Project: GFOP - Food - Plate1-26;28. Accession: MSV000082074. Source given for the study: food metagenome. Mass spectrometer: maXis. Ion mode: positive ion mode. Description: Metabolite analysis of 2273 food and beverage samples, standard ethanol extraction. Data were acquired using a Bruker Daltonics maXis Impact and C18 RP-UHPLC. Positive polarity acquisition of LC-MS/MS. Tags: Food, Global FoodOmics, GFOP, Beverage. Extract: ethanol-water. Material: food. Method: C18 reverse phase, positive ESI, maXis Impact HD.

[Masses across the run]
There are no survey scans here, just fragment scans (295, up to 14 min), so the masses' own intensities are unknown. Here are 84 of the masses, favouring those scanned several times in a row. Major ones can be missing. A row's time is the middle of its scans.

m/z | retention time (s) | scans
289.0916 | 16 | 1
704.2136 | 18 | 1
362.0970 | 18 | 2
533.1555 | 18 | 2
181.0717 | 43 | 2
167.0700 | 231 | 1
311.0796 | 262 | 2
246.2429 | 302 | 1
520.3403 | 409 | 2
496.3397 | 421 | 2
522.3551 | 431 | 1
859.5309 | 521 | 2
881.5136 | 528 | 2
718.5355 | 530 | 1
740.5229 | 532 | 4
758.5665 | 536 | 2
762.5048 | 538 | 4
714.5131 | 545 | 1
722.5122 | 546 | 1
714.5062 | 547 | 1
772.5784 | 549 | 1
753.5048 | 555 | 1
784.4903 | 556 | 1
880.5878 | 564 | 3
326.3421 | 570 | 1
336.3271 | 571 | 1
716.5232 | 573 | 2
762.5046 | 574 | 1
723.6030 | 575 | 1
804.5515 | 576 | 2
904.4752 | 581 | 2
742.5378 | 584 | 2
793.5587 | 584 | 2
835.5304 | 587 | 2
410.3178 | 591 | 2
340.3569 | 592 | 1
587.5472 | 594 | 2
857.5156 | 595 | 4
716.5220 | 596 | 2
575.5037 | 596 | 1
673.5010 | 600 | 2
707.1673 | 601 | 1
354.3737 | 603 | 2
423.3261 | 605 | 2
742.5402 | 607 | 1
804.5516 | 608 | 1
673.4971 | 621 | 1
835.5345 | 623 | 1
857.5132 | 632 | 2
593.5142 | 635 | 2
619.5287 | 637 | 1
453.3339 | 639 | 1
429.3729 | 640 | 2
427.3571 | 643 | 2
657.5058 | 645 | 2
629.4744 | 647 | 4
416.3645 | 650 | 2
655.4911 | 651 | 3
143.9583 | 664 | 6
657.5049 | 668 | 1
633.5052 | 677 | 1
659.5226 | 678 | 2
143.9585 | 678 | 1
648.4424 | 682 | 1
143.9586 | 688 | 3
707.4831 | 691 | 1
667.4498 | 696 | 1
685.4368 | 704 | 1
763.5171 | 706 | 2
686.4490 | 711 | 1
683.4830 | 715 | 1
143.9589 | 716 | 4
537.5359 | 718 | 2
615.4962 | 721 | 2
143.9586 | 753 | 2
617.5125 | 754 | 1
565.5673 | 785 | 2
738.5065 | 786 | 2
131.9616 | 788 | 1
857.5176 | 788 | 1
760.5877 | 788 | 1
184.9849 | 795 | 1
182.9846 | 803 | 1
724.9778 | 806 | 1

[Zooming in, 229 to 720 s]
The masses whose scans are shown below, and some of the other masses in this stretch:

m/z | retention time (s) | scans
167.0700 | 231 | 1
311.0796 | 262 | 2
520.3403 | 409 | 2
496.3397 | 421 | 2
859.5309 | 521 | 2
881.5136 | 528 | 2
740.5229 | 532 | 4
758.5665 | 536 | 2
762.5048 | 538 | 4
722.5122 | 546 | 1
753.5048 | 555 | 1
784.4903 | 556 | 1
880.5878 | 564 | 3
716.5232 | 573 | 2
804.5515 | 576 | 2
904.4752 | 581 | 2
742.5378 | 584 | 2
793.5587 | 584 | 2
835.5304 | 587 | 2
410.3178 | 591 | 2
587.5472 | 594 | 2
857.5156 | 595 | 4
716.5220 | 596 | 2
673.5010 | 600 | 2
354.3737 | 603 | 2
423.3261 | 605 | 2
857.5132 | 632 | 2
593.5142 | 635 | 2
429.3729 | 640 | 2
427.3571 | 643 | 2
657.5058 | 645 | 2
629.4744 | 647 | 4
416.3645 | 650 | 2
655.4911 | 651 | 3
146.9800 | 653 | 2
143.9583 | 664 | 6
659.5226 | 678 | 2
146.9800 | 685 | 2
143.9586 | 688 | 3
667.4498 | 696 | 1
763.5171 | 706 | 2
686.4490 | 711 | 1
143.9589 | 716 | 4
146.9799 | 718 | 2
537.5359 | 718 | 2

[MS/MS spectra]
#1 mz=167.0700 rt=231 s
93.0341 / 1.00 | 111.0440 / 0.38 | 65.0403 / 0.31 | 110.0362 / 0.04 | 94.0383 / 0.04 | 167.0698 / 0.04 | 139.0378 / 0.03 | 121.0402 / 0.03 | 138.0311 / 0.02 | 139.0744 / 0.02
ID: 3-Ethoxy-4-hydroxybenzaldehyde, C9H10O3, [M+H]+, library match (level 2). SMILES CCOc1cc(C=O)ccc1O. Class: Organic oxygen compounds / Organooxygen compounds.
Annotated peaks: 93.0341 = C6H5O+ loss of C3H6O2; 111.0440 = C6H7O2+ loss of C3H4O; 139.0378 = C7H7O3+ loss of C2H4; 139.0744 = C8H11O2+ loss of CO; 167.0698 = C9H11O3+ precursor

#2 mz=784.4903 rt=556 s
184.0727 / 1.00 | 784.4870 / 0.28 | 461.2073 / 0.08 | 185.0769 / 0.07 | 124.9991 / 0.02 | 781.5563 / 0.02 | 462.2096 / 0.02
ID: Precursor ion composition C45H71NO8P+; no structure assigned.
Annotated peaks: 184.0727 = C5H15NO4P+; 461.2073 = C25H34O6P+; 784.4870 = C45H71NO8P+ precursor

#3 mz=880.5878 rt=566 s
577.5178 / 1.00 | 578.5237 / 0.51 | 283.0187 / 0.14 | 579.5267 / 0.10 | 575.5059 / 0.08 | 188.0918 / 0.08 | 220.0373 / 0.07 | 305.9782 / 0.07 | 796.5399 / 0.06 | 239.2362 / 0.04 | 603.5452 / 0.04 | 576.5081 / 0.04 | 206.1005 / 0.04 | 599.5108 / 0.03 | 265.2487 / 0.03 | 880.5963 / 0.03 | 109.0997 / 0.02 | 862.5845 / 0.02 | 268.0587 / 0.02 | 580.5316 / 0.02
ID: Ion C45H87NO13P+, likely [M+H]+ of C45H86NO13P; structure open. Likely class: Glycerophospholipids.
Annotated peaks: 188.0918 = C8H14NO4+; 220.0373 = C7H11NO5P+; 239.2362 = C16H31O+; 575.5059 = C37H67O4+; 577.5178 = C37H69O4+; 578.5237 = C33H73NO4P+; 880.5963 = C45H87NO13P+ precursor

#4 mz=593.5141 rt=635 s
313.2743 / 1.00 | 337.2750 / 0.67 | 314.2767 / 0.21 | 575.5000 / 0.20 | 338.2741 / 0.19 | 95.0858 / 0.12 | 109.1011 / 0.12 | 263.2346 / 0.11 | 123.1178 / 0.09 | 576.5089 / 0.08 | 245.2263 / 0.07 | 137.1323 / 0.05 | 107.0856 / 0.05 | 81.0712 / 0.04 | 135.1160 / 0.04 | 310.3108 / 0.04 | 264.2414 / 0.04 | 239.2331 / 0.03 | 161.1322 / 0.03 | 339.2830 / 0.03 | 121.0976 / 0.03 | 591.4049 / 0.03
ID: Ion C37H69O5+, likely [M+H]+ of C37H68O5; structure open. Likely class: Glycerolipids.
Annotated peaks: 95.0858 = C7H11+; 107.0856 = C8H11+; 109.1011 = C8H13+; 123.1178 = C9H15+; 137.1323 = C10H17+; 245.2263 = C18H29+; 313.2743 = C19H37O3+; 337.2750 = C21H37O3+; 575.5000 = C37H67O4+ loss of H2O

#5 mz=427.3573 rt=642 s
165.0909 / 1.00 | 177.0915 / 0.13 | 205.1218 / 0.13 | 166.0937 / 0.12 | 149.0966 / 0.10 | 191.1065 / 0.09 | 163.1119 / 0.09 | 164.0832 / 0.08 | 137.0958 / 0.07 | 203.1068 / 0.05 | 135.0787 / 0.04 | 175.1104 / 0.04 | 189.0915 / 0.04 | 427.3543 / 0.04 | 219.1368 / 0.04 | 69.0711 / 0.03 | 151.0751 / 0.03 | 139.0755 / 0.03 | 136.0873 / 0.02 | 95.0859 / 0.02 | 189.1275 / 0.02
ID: Ion formula C29H47O2+; adduct and structure open. Likely class: Prenol lipids.
Annotated peaks: 137.0958 = C9H13O+; 149.0966 = C10H13O+; 163.1119 = C11H15O+; 165.0909 = C10H13O2+; 175.1104 = C12H15O+; 177.0915 = C11H13O2+; 191.1065 = C12H15O2+; 203.1068 = C13H15O2+; 205.1218 = C13H17O2+; 427.3543 = C29H47O2+ precursor
Structure candidates for C29H46O2 [M+H]+, most likely first: CC(C)=CCCC(C)=CCCC(C)CCCC1(C)CCc2c(C)c(O)c(C)c(C)c2O1 48%; none of these 52%

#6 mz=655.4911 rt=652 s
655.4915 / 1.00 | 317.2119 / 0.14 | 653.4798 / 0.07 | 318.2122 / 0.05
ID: Ion formula probably C39H68NaO6+.
Annotated peaks: 317.2119 = C20H29O3+; 655.4915 = C39H68NaO6+ precursor

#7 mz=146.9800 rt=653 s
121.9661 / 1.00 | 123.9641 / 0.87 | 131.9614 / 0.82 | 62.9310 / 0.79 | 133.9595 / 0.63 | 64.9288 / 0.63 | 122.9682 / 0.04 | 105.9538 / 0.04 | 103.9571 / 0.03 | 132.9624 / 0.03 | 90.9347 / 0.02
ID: Likely inorganic or metal-containing ion.

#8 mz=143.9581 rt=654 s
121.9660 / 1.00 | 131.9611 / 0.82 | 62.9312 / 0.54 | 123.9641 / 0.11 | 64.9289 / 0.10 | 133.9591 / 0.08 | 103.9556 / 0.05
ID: Likely inorganic or metal-containing ion.

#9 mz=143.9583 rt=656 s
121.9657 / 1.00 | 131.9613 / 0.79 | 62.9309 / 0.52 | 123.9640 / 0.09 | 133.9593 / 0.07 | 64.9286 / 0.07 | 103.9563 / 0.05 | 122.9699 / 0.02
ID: Likely inorganic or metal-containing ion.

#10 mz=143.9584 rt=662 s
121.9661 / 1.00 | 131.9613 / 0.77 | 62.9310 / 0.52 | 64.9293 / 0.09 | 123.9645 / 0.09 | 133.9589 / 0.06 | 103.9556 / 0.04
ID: Likely inorganic or metal-containing ion.

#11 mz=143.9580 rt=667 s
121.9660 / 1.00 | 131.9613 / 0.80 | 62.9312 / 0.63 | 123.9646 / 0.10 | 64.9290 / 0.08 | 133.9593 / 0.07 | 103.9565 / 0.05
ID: Likely inorganic or metal-containing ion.

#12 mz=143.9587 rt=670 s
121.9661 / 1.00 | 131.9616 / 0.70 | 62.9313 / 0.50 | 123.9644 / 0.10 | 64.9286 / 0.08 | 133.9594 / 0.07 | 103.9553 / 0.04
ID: Likely inorganic or metal-containing ion.

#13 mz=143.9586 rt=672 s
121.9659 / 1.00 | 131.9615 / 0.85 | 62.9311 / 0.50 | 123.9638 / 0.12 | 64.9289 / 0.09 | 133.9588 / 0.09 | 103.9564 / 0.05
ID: Likely inorganic or metal-containing ion.

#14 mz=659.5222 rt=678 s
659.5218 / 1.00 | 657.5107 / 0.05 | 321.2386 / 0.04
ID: Ion formula probably C39H72NaO6+. A better scan would help confirm this.

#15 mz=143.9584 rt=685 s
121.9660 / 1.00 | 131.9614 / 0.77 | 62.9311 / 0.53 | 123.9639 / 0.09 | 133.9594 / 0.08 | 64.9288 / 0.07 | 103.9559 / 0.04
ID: Likely inorganic or metal-containing ion.

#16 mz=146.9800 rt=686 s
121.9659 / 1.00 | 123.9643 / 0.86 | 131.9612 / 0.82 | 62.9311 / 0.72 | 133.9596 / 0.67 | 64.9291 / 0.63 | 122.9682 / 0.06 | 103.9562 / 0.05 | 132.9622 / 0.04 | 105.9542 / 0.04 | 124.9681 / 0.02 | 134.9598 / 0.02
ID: Likely inorganic or metal-containing ion.

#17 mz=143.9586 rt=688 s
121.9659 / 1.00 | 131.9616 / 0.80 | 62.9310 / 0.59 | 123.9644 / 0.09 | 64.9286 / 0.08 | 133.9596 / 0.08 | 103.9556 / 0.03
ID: Likely inorganic or metal-containing ion.

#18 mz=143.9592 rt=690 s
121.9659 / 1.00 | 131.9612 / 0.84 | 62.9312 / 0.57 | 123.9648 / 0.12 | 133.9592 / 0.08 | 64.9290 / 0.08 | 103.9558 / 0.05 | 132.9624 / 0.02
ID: Likely inorganic or metal-containing ion.

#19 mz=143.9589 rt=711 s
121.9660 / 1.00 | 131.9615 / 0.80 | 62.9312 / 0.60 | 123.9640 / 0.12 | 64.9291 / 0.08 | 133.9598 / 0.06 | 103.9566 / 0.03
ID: Likely inorganic or metal-containing ion.

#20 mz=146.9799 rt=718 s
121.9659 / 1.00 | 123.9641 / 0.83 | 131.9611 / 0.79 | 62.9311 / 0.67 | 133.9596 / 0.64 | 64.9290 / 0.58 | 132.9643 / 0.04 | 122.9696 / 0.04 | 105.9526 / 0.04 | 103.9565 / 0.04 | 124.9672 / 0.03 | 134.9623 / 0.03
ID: Likely inorganic or metal-containing ion.

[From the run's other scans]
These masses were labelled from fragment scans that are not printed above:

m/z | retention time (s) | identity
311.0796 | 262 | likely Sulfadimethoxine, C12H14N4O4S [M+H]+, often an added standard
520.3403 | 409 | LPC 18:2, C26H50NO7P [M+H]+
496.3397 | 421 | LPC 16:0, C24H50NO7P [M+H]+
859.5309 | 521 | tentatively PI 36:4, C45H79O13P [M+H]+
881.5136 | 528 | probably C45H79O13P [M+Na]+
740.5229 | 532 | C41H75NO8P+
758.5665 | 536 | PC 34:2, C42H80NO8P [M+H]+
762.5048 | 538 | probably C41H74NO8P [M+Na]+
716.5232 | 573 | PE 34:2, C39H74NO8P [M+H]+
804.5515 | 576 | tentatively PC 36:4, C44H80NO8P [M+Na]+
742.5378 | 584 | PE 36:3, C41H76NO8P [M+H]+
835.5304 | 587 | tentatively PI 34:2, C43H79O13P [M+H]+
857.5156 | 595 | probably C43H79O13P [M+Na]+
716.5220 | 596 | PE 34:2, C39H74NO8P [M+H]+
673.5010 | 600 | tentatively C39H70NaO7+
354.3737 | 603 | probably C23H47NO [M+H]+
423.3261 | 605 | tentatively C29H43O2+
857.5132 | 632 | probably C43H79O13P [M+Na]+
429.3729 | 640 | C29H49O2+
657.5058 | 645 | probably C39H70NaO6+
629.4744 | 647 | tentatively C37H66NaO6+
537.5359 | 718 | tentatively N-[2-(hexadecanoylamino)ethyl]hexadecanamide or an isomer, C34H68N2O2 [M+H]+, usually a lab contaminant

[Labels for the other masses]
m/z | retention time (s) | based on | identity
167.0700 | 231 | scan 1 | putatively 3-Ethoxy-4-hydroxybenzaldehyde, C9H10O3 [M+H]+
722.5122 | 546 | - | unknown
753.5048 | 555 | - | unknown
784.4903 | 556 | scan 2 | C45H71NO8P+
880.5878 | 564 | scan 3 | probably C45H86NO13P [M+H]+
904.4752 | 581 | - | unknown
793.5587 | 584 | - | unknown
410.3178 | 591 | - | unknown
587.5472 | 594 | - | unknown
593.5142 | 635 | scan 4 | probably C37H68O5 [M+H]+
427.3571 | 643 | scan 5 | C29H47O2+
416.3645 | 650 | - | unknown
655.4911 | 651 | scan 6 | tentatively C39H68NaO6+
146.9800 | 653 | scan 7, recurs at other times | probably an inorganic or metal-containing ion (perhaps background, or a peak's tail)
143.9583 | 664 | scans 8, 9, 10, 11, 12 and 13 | probably an inorganic or metal-containing ion
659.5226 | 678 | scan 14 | tentatively C39H72NaO6+
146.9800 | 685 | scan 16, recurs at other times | probably an inorganic or metal-containing ion (perhaps background, or a peak's tail)
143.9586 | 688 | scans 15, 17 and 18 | probably an inorganic or metal-containing ion
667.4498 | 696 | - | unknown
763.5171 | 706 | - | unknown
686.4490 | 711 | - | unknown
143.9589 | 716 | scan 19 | probably an inorganic or metal-containing ion
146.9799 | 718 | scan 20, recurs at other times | probably an inorganic or metal-containing ion (perhaps background, or a peak's tail)